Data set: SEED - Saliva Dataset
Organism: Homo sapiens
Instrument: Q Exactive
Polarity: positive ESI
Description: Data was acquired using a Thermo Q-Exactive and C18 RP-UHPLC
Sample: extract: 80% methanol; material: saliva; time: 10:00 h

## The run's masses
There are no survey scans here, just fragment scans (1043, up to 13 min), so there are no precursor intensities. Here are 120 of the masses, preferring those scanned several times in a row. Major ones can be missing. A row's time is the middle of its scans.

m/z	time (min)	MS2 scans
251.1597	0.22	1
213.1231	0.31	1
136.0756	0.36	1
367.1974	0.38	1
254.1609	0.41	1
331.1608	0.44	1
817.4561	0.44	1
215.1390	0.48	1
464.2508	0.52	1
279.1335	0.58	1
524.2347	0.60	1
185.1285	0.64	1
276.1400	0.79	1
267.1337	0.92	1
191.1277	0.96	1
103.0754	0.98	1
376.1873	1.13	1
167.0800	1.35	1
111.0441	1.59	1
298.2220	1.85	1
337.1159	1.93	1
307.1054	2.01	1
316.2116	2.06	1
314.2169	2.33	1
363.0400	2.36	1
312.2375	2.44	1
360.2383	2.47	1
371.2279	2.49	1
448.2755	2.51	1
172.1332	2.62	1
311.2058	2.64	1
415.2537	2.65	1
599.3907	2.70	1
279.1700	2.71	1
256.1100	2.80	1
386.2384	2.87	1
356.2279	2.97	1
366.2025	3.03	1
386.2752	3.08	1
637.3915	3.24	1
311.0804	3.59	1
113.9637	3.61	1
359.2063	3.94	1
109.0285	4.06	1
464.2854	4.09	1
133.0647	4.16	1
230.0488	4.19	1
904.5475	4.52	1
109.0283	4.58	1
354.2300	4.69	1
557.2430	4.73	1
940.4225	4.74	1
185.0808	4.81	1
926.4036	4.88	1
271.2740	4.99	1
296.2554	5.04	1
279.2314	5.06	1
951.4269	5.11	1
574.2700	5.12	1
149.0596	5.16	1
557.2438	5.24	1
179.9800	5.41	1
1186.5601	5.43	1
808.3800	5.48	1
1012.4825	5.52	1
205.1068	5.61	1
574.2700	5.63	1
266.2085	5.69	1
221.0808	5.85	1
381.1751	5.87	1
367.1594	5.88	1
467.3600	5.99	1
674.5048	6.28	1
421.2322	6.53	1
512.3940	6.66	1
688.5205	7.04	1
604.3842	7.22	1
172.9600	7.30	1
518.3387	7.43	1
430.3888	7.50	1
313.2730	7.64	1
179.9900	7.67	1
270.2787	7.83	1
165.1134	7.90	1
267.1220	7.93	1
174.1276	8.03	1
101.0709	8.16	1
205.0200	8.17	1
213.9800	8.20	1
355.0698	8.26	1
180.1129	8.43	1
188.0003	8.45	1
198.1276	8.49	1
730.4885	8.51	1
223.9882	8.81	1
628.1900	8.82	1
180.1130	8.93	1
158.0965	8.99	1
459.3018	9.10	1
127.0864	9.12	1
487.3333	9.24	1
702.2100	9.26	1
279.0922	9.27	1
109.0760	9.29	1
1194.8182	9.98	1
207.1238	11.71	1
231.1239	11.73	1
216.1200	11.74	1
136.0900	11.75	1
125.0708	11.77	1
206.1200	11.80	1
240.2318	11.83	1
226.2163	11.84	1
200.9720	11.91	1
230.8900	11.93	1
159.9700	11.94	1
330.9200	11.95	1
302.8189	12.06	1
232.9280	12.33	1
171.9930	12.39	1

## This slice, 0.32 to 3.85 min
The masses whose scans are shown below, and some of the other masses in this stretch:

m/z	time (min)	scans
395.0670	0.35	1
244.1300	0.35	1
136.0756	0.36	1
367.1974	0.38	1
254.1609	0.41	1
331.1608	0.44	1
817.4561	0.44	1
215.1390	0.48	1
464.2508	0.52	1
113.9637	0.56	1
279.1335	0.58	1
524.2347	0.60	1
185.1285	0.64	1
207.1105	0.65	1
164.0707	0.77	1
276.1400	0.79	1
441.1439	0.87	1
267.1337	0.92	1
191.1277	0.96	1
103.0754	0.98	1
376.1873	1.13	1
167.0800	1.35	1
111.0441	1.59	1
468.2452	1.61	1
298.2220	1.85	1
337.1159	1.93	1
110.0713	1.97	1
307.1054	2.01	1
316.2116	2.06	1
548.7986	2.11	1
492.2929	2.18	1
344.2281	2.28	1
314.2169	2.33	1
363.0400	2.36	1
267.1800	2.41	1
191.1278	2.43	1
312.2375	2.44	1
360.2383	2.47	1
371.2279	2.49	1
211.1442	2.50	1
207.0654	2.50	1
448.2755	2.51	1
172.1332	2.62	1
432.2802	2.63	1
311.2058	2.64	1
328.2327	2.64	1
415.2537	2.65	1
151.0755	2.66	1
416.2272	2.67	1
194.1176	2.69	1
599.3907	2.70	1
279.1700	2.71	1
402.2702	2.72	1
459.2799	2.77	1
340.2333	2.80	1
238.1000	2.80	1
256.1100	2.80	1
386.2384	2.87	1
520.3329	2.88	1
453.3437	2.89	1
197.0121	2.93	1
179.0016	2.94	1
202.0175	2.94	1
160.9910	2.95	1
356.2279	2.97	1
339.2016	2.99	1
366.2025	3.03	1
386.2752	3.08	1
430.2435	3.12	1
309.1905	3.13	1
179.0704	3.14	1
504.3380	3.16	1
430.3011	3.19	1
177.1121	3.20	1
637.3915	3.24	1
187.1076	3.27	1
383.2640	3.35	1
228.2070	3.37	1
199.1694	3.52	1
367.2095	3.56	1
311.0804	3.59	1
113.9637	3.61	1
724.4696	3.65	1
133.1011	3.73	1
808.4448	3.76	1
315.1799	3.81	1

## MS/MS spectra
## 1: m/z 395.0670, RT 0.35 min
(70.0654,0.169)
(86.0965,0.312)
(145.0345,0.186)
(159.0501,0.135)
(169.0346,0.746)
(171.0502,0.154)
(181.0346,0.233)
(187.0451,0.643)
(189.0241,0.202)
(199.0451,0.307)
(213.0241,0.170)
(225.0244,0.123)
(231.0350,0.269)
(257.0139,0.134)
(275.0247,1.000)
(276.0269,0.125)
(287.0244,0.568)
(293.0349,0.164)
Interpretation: Low-mass fragments fit 86.0965 C5H12N+, 70.0654 C4H8N+. Often a marker: 86.0965 (leucine or isoleucine immonium), 70.0654 (proline immonium); isomers are possible. Ranked ion formulas (unconfirmed): C18H16N2NaO5S+, score 0.27. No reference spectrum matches.

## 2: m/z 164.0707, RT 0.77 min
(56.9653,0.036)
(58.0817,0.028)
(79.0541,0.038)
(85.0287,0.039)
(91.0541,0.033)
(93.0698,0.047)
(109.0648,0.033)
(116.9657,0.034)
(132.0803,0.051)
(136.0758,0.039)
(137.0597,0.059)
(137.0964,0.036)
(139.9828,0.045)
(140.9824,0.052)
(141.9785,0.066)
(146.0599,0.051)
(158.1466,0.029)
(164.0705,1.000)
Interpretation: Tentative composition C9H10NO2+.

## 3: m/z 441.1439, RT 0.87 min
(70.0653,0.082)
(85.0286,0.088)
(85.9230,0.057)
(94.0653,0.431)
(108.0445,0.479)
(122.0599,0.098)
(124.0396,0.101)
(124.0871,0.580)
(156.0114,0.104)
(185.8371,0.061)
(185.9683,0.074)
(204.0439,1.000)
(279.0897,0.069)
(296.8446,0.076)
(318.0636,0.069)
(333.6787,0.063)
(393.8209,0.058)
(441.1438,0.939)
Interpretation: Likely Cc1cc(C)nc(NS(=O)(=O)c2ccc(NC3OC(CO)C(O)C(O)C3O)cc2)n1 (C18H24N4O7S, [M+H]+). (p = 0.70).
Assigned peaks: m/z 70.0653 C4H8N+; m/z 85.0286 C4H5O2+; m/z 94.0653 C6H8N+; m/z 108.0445 C6H6NO+; m/z 122.0599 C7H8NO+; m/z 124.0396 C6H6NO2+; m/z 124.0871 C6H10N3+ (*Nc1nc(C)cc(C)n1); m/z 156.0114 C6H6NO2S+; m/z 279.0897 C11H19O6S+ (C7H6N4O lost); m/z 318.0636 C12H16NO7S+ (*S(=O)(=O)c1ccc(NC2OC(CO)C(O)C(O)C2O)cc1); m/z 441.1438 C18H25N4O7S+ (precursor)
Chance of each structure for C18H24N4O7S [M+H]+: Cc1cc(C)nc(NS(=O)(=O)c2ccc(NC3OC(CO)C(O)C(O)C3O)cc2)n1 (0.70); not listed (0.30)

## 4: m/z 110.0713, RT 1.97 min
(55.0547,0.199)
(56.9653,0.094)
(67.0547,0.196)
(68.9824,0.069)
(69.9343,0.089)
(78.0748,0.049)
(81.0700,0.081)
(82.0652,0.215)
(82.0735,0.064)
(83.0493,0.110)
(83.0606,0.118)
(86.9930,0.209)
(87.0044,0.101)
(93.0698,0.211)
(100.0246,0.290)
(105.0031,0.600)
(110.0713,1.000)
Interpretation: Ion formula C5H8N3+; adduct and structure open. Possibly formed in the source.

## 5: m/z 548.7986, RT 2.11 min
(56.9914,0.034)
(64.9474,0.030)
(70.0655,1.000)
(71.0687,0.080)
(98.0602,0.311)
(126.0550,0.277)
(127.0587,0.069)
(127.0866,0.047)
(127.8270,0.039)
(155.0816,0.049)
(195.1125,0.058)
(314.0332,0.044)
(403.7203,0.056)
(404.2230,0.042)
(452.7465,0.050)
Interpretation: Low-mass fragments fit 126.0550 C6H8NO2+, 98.0602 C5H8NO+, 70.0655 C4H8N+. Often a marker: 70.0655 (proline immonium); isomers are possible. No confident formula. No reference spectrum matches.

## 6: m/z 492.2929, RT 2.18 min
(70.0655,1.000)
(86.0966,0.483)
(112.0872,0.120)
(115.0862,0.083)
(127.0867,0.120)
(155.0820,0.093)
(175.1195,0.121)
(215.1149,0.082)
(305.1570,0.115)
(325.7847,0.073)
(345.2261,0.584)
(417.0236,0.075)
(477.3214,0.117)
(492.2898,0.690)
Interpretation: Low-mass fragments fit 155.0820 C7H11N2O2+, 127.0867 C6H11N2O+, 115.0862 C5H11N2O+, 112.0872 C5H10N3+, 86.0966 C5H12N+, 70.0655 C4H8N+. Often a marker: 86.0966 (leucine or isoleucine immonium), 70.0655 (proline immonium); isomers are possible. No confident formula. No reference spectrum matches.

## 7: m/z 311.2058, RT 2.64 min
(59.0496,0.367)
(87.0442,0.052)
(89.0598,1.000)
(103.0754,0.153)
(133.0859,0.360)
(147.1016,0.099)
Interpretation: C14H31O7+; most likely C14H30O7 as [M+H]+. No structure assigned. (p = 0.99).
Assigned peaks: m/z 59.0496 C3H7O+; m/z 87.0442 C4H7O2+; m/z 89.0598 C4H9O2+; m/z 103.0754 C5H11O2+; m/z 133.0859 C6H13O3+ (C8H18O4 lost); m/z 147.1016 C7H15O3+ (C7H16O4 lost)
Chance of each structure for C14H30O7 [M+H]+: CC(O)COC(C)COCCOCCOCCOCCO (in silico) (0.08); CC(CO)OCC(C)OCCOCCOCCOCCO (in silico) (0.07); CC(O)COCCOCCOCCOCCOCC(C)O (in silico) (0.03); not listed (0.82)

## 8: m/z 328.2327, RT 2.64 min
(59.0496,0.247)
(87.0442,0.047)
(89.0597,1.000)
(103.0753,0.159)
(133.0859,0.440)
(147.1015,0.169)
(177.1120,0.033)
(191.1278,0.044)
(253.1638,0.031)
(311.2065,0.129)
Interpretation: Appears at about the same time as scan 7, and the two masses fit one molecule, C14H30O7, as [M+H]+ there and [M+NH4]+ here. That would make the ion C14H34NO7+.
Assigned peaks: m/z 59.0496 C3H7O+; m/z 87.0442 C4H7O2+; m/z 89.0597 C4H9O2+; m/z 103.0753 C5H11O2+; m/z 133.0859 C6H13O3+; m/z 147.1015 C7H15O3+; m/z 311.2065 C14H31O7+ (NH3 lost)
Chance of each structure for C14H30O7 [M+NH4]+: OCCCOCCOCCOCCOCCOCCCO (0.10); OCCCOCCCOCCOCCOCCOCCO (in silico) (0.05); CC(O)COC(C)COCCOCCOCCOCCO (in silico) (0.04); not listed (0.81)

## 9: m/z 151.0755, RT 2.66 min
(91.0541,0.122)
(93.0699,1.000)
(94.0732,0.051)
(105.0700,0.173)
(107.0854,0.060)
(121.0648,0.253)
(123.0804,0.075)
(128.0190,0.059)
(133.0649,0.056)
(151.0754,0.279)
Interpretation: Ion formula C9H11O2+; adduct and structure open. (p = 1.00).
Assigned peaks: m/z 91.0541 C7H7+ (C2H4O2 lost); m/z 93.0699 C7H9+ (C2H2O2 lost); m/z 105.0700 C8H9+ (CH2O2 lost); m/z 107.0854 C8H11+ (CO2 lost); m/z 121.0648 C8H9O+ (CH2O lost); m/z 123.0804 C8H11O+ (CO lost); m/z 133.0649 C9H9O+ (H2O lost); m/z 151.0754 C9H11O2+ (precursor)

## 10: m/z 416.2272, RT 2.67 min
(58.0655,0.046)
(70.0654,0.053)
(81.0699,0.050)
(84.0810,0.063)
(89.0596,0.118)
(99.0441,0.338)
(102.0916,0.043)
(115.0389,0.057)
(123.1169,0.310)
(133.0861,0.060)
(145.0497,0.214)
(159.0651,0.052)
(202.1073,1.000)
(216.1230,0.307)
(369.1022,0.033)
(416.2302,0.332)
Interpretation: C20H34NO8+; most likely C20H33NO8 as [M+H]+. No structure assigned. (p = 0.93).
Assigned peaks: m/z 58.0655 C3H8N+; m/z 70.0654 C4H8N+; m/z 81.0699 C6H9+; m/z 84.0810 C5H10N+; m/z 89.0596 C4H9O2+; m/z 99.0441 C5H7O2+; m/z 102.0916 C5H12NO+; m/z 115.0389 C5H7O3+; m/z 123.1169 C9H15+; m/z 133.0861 C6H13O3+; m/z 145.0497 C6H9O4+; m/z 159.0651 C7H11O4+; m/z 202.1073 C9H16NO4+; m/z 216.1230 C10H18NO4+; m/z 416.2302 C20H34NO8+ (precursor)

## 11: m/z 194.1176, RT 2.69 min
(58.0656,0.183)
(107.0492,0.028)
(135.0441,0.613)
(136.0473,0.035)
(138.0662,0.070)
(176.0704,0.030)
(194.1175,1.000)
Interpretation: Ion formula C11H16NO2+; adduct and structure open. Possibly formed in the source. (p = 1.00).
Assigned peaks: m/z 58.0656 C3H8N+ (C8H8O2 lost); m/z 107.0492 C7H7O+ (C4H9NO lost); m/z 135.0441 C8H7O2+ (C3H9N lost); m/z 194.1175 C11H16NO2+ (precursor)

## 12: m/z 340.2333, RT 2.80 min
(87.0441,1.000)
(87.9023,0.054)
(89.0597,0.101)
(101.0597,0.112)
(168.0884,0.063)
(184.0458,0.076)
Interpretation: C15H34NO7+; most likely C15H30O7 as [M+NH4]+. No structure assigned. (p = 0.95).
Assigned peaks: m/z 87.0441 C4H7O2+; m/z 89.0597 C4H9O2+; m/z 101.0597 C5H9O2+; m/z 184.0458 C4H10NO7+ (C11H24 lost)

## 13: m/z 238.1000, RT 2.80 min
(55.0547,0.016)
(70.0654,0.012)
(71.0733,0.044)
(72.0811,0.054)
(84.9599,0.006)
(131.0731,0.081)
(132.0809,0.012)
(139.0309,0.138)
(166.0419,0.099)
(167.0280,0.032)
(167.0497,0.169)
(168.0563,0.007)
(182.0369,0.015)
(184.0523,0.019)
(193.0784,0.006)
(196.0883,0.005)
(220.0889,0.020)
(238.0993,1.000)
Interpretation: Ion formula C13H17ClNO+; adduct and structure open. (p = 1.00). Class: Oxazinanes.
Assigned peaks: m/z 55.0547 C4H7+ (C9H10ClNO lost); m/z 70.0654 C4H8N+ (C9H9ClO lost); m/z 72.0811 C4H10N+ (C9H7ClO lost); m/z 131.0731 C9H9N+•; m/z 132.0809 C9H10N+ (C4H7ClO lost); m/z 139.0309 C8H8Cl+ (C5H9NO lost); m/z 166.0419 C9H9ClN+ (C4H8O lost); m/z 167.0497 C9H10ClN+•; m/z 182.0369 C9H9ClNO+ (C4H8 lost); m/z 184.0523 C9H11ClNO+ (C4H6 lost); m/z 220.0889 C13H15ClN+ (H2O lost); m/z 238.0993 C13H17ClNO+ (precursor)

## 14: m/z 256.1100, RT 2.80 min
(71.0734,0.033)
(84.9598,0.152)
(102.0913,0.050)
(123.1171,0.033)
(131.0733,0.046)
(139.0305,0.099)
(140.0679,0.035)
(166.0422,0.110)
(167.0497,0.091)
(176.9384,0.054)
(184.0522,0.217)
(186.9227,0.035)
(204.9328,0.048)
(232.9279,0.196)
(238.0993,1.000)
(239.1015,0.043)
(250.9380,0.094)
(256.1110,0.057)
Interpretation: [M+H]+ of C13H18ClNO2. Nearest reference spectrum Radafaxine, CC1NC(C)(C)COC1(O)c1cccc(Cl)c1; the fit is partial, so an isomer is as likely. The spectrum does not separate it from hydroxybupropion (CC(NC(C)(C)CO)C(=O)c1cccc(Cl)c1). Class: Organoheterocyclic compounds > Oxazinanes.
Assigned peaks: m/z 139.0305 C8H8Cl+ (C5H11NO2 lost); m/z 166.0422 C9H9ClN+ (C4H10O2 lost); m/z 184.0522 C9H11ClNO+ (C4H8O lost); m/z 238.0993 C13H17ClNO+ (H2O lost); m/z 256.1110 C13H19ClNO2+ (precursor)

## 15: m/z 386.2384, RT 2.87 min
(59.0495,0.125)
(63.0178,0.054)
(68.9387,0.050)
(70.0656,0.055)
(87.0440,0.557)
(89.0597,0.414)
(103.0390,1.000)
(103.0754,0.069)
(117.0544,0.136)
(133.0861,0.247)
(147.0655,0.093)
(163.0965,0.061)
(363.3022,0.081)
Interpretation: C16H36NO9+; most likely C16H32O9 as [M+NH4]+. No structure assigned. (p = 0.98).
Assigned peaks: m/z 59.0495 C3H7O+; m/z 87.0440 C4H7O2+; m/z 89.0597 C4H9O2+; m/z 103.0390 C4H7O3+; m/z 103.0754 C5H11O2+; m/z 117.0544 C5H9O3+; m/z 133.0861 C6H13O3+; m/z 147.0655 C6H11O4+; m/z 163.0965 C7H15O4+
Chance of each structure for C16H32O9 [M+NH4]+: COCCOCCOCCOCCOCCOCCOCC(=O)OC (0.50); COCCOCCOCCOCCOCCOCCOCCC(=O)O (0.08); not listed (0.42)

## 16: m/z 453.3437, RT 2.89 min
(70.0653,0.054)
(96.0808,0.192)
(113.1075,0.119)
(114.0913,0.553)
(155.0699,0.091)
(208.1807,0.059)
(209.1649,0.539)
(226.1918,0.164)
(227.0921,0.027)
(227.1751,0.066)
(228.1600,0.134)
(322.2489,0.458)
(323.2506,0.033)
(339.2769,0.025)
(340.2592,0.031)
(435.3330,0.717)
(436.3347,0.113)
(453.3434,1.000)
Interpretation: Ion formula C24H45N4O4+; adduct and structure open. (p = 0.99). Class: Lactams.
Assigned peaks: m/z 70.0653 C4H8N+; m/z 96.0808 C6H10N+; m/z 113.1075 C6H13N2+; m/z 114.0913 C6H12NO+; m/z 155.0699 C8H11O3+; m/z 208.1807 C12H22N3+; m/z 209.1649 C12H21N2O+; m/z 226.1918 C12H24N3O+; m/z 227.1751 C12H23N2O2+; m/z 228.1600 C12H22NO3+; m/z 322.2489 C18H32N3O2+ (C6H13NO2 lost); m/z 340.2592 C18H34N3O3+ (C6H11NO lost); m/z 435.3330 C24H43N4O3+ (H2O lost); m/z 453.3434 C24H45N4O4+ (precursor)

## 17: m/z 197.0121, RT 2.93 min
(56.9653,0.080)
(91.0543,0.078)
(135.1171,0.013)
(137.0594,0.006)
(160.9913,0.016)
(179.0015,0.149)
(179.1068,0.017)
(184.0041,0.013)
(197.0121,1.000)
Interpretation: Precursor loses H2O to 179.0015, 2 H2O to 160.9913. No confident formula. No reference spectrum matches.

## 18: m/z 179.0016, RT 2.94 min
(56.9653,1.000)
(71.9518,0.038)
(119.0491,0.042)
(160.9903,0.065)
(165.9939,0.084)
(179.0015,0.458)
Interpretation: Likely calcium adduct ion: CaC7H7O3+. (p = 0.52)

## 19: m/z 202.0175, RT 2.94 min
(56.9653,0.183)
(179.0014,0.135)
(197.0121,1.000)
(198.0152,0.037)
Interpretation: Likely calcium adduct ion: CaC9H8NO2+. (p = 0.55)

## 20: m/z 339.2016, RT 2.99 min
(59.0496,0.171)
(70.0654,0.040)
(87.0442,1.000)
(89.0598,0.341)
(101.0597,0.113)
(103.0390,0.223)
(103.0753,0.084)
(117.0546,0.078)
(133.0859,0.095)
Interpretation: C15H31O8+; most likely C15H30O8 as [M+H]+. No structure assigned. (p = 0.92).
Assigned peaks: m/z 59.0496 C3H7O+; m/z 87.0442 C4H7O2+; m/z 89.0598 C4H9O2+; m/z 101.0597 C5H9O2+; m/z 103.0390 C4H7O3+; m/z 103.0753 C5H11O2+; m/z 117.0546 C5H9O3+; m/z 133.0859 C6H13O3+
Chance of each structure for C15H30O8 [M+H]+: COCCOCCOCCOCCOCCOCCC(=O)OC (0.10); CCOC(=O)COCCOCCOCCOCCOCCOC (0.04); not listed (0.86)

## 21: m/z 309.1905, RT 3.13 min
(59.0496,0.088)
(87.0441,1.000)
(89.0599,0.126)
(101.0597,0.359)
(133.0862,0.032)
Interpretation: Tentative composition C14H29O7+. Another ion of the same compound would help confirm this. (p = 0.81).
Assigned peaks: m/z 59.0496 C3H7O+; m/z 87.0441 C4H7O2+; m/z 89.0599 C4H9O2+; m/z 101.0597 C5H9O2+

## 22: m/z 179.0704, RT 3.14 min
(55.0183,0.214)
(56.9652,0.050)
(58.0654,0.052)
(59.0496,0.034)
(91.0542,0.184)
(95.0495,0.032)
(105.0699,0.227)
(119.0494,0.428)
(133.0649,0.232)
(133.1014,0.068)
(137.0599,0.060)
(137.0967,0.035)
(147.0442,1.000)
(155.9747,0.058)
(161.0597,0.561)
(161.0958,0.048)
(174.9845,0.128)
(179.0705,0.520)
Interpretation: C10H10O3, seen as [M+H]+. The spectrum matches Coniferyl aldehyde, C(C=O)=Cc1ccc(O)c(OC)c1 (MSI level 2).
Assigned peaks: m/z 55.0183 C3H3O+ (C7H8O2 lost); m/z 91.0542 C7H7+ benzyl/tropylium; m/z 95.0495 C6H7O+ (C4H4O2 lost); m/z 105.0699 C8H9+ (C2H2O3 lost); m/z 119.0494 C8H7O+ (C2H4O2 lost); m/z 133.0649 C9H9O+ (CH2O2 lost); m/z 137.0599 C8H9O2+ (C2H2O lost); m/z 147.0442 C9H7O2+ coumaroyl acylium; m/z 161.0597 C10H9O2+ (H2O lost); m/z 179.0705 C10H11O3+ (precursor)

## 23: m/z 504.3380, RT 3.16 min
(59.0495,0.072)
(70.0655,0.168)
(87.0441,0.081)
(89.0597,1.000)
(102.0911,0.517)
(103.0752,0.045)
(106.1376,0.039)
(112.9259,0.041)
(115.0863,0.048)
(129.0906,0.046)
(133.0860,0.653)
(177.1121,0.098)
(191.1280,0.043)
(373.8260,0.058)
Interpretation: Ion formula C22H50NO11+; adduct and structure open. (p = 1.00). Class: Organooxygen compounds.
Assigned peaks: m/z 59.0495 C3H7O+; m/z 87.0441 C4H7O2+; m/z 89.0597 C4H9O2+; m/z 103.0752 C5H11O2+; m/z 129.0906 C7H13O2+; m/z 133.0860 C6H13O3+; m/z 177.1121 C8H17O4+; m/z 191.1280 C9H19O4+

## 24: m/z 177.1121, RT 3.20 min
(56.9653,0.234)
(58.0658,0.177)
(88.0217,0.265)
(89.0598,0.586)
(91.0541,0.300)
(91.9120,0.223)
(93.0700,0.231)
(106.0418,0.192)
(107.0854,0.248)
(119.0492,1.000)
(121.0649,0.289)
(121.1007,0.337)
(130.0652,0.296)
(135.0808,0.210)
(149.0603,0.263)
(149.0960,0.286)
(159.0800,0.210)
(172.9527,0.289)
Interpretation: Tentative composition C8H17O4+.

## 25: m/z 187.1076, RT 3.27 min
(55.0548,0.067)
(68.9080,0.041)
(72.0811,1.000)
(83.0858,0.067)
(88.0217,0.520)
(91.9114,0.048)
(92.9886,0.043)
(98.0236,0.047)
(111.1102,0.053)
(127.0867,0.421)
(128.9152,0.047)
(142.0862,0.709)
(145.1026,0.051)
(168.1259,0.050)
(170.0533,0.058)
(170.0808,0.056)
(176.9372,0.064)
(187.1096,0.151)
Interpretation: Tentative composition C8H15N2O3+. (p = 0.86). Class: Carboxylic acids and derivatives.
Assigned peaks: m/z 55.0548 C4H7+ (C4H8N2O3 lost); m/z 72.0811 C4H10N+ (C4H5NO3 lost); m/z 83.0858 C6H11+ (C2H4N2O3 lost); m/z 98.0236 C4H4NO2+ (C4H11NO lost); m/z 127.0867 C6H11N2O+ (C2H4O2 lost); m/z 142.0862 C7H12NO2+ (CH3NO lost); m/z 170.0808 C8H12NO3+ (NH3 lost); m/z 187.1096 C8H15N2O3+ (precursor)

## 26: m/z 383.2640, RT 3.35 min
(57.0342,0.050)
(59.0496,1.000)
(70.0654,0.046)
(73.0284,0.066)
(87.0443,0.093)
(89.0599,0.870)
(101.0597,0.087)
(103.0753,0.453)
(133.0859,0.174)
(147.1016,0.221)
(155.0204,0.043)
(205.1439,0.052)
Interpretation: C18H39O8+; most likely C18H38O8 as [M+H]+. No structure assigned. (p = 0.98). Class: Organooxygen compounds.
Assigned peaks: m/z 57.0342 C3H5O+; m/z 59.0496 C3H7O+; m/z 73.0284 C3H5O2+; m/z 87.0443 C4H7O2+; m/z 89.0599 C4H9O2+; m/z 101.0597 C5H9O2+; m/z 103.0753 C5H11O2+; m/z 133.0859 C6H13O3+; m/z 147.1016 C7H15O3+; m/z 205.1439 C10H21O4+ (C8H18O4 lost)

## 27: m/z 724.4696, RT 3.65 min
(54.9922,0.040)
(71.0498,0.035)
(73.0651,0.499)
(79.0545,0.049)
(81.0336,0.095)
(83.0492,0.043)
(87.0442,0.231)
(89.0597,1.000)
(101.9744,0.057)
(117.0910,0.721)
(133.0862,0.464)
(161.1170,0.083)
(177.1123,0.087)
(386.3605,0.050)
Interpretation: Low-mass fragments fit 161.1170 C8H17O3+, 133.0862 C6H13O3+, 117.0910 C6H13O2+, 89.0597 C4H9O2+, 87.0442 C4H7O2+, 81.0336 C5H5O+, 73.0651 C4H9O+. Often a marker: 133.0862 (polyethylene glycol unit), 89.0597 (polyethylene glycol unit); isomers are possible. No confident formula. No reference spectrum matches.

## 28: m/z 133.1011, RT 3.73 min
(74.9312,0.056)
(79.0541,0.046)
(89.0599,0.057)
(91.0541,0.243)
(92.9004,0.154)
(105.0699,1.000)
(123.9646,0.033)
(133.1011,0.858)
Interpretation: Ion formula C10H13+; adduct and structure open. (p = 1.00).
Assigned peaks: m/z 79.0541 C6H7+ (C4H6 lost); m/z 91.0541 C7H7+ (C3H6 lost); m/z 105.0699 C8H9+ (C2H4 lost); m/z 133.1011 C10H13+ (precursor)

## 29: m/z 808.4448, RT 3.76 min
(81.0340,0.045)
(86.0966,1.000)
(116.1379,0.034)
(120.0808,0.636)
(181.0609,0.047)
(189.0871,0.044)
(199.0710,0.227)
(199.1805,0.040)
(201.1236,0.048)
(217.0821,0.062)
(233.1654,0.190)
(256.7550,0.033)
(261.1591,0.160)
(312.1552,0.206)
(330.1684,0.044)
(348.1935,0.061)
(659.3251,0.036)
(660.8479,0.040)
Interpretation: C38H62N7O12+; most likely C38H61N7O12 as [M+H]+. No structure assigned. (p = 0.93). Class: Polypeptides.
Assigned peaks: m/z 81.0340 C5H5O+; m/z 86.0966 C5H12N+; m/z 120.0808 C8H10N+; m/z 181.0609 C8H9N2O3+; m/z 189.0871 C7H13N2O4+; m/z 199.0710 C8H11N2O4+; m/z 199.1805 C11H23N2O+; m/z 201.1236 C9H17N2O3+; m/z 217.0821 C8H13N2O5+; m/z 233.1654 C14H21N2O+; m/z 261.1591 C15H21N2O2+; m/z 312.1552 C14H22N3O5+; m/z 330.1684 C15H20N7O2+; m/z 348.1935 C19H22N7+

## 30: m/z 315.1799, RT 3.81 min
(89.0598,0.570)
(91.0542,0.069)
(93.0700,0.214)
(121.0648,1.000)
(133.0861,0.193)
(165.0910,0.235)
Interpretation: Ion formula C16H27O6+; adduct and structure open. (p = 1.00).
Assigned peaks: m/z 89.0598 C4H9O2+; m/z 91.0542 C7H7+; m/z 93.0700 C7H9+; m/z 121.0648 C8H9O+ (C8H18O5 lost); m/z 133.0861 C6H13O3+ (C10H14O3 lost); m/z 165.0910 C10H13O2+ (C6H14O4 lost)

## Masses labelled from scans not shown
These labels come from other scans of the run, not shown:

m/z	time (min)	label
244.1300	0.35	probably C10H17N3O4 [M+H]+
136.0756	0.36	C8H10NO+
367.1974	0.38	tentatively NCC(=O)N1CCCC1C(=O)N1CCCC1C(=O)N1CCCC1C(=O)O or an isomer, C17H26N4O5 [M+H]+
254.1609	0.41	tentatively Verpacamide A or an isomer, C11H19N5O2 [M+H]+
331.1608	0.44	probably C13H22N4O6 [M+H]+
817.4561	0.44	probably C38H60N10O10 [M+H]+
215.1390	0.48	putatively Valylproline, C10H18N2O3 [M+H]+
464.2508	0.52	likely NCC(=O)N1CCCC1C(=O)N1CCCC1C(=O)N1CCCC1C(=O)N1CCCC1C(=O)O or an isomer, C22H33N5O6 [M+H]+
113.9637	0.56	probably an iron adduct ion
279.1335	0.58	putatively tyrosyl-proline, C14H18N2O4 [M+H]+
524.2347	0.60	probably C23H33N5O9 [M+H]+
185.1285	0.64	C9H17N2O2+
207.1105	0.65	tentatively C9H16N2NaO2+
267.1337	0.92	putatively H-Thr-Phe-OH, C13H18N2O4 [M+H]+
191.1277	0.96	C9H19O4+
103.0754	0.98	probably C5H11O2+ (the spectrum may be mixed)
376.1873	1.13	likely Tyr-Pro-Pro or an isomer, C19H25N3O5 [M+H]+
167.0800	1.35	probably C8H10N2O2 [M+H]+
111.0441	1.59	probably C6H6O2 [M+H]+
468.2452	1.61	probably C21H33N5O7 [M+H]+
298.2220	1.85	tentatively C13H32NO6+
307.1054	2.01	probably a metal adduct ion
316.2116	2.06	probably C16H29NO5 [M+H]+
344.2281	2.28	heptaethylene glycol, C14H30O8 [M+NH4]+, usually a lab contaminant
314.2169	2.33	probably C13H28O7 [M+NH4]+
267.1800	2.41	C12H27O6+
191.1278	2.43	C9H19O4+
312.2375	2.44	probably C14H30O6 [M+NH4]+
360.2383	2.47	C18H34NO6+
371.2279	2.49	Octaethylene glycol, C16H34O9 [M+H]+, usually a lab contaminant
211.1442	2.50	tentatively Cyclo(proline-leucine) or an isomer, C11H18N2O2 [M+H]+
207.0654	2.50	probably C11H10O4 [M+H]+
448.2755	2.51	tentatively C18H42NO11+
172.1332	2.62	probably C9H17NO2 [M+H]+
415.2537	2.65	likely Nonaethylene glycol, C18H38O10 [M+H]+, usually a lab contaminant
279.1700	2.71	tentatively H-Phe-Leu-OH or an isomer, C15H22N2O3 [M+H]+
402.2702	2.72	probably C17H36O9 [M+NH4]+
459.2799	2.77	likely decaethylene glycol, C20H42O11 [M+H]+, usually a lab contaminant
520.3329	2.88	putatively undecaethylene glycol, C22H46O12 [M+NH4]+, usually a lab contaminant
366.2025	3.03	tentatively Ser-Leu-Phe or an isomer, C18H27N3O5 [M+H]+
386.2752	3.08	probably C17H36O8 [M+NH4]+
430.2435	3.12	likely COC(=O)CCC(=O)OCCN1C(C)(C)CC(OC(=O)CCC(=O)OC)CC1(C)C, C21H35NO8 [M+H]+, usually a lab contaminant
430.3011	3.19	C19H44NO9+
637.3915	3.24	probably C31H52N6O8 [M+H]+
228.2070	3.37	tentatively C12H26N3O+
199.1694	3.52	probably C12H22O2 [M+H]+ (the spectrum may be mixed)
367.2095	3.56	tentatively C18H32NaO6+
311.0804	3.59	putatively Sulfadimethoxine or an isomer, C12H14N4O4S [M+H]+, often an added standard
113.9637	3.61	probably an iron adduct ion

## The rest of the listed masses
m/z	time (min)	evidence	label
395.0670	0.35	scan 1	unassigned
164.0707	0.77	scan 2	tentatively C9H10NO2+
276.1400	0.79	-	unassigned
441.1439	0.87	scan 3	likely Cc1cc(C)nc(NS(=O)(=O)c2ccc(NC3OC(CO)C(O)C(O)C3O)cc2)n1, C18H24N4O7S [M+H]+
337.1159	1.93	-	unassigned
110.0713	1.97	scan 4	probably C5H8N3+
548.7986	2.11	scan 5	unassigned
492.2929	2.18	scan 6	unassigned
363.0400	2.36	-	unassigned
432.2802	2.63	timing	probably [M+NH4]+ of the molecule that gives 415.2537 (likely Nonaethylene glycol), usually a lab contaminant
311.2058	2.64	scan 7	probably C14H30O7 [M+H]+
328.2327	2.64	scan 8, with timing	probably [M+NH4]+ of the molecule that gives 311.2058 (C14H30O7)
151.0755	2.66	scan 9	C9H11O2+
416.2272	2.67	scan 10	probably C20H33NO8 [M+H]+
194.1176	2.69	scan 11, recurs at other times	C11H16NO2+ (perhaps background, or a peak's tail)
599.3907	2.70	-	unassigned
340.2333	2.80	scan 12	probably C15H30O7 [M+NH4]+
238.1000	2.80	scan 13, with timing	probably [M+H-H2O]+ of the molecule that gives 256.1100 (tentatively Radafaxine or an isomer)
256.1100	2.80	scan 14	tentatively Radafaxine or an isomer, C13H18ClNO2 [M+H]+
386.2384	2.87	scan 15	probably C16H32O9 [M+NH4]+
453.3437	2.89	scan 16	C24H45N4O4+
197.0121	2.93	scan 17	unassigned
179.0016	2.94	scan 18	probably a calcium adduct ion
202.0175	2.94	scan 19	probably a calcium adduct ion
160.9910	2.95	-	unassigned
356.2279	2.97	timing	probably [M+NH4]+ of the molecule that gives 339.2016 (C15H30O8)
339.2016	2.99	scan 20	probably C15H30O8 [M+H]+
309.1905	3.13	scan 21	tentatively C14H29O7+
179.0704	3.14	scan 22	putatively Coniferyl aldehyde, C10H10O3 [M+H]+
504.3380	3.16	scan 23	C22H50NO11+, in a PEG-type series, so probably a contaminant
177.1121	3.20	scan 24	tentatively C8H17O4+
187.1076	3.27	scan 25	tentatively C8H15N2O3+
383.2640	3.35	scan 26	probably C18H38O8 [M+H]+
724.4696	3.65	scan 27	unassigned
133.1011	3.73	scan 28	C10H13+
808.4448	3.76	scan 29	probably C38H61N7O12 [M+H]+
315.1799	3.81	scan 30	C16H27O6+

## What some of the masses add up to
- At 2.64 min, 2 masses probably come from one molecule, C14H30O7: 311.2058 [M+H]+ and 328.2327 [M+NH4]+.
- At 2.65 min, 2 masses probably come from one molecule, likely Nonaethylene glycol (C18H38O10), usually a lab contaminant: 415.2537 [M+H]+ and 432.2802 [M+NH4]+.
- At 2.80 min, 2 masses probably come from one molecule, tentatively Radafaxine or an isomer (C13H18ClNO2): 256.1100 [M+H]+ and 238.1000 [M+H-H2O]+.
- At 2.99 min, 2 masses probably come from one molecule, C15H30O8: 339.2016 [M+H]+ and 356.2279 [M+NH4]+.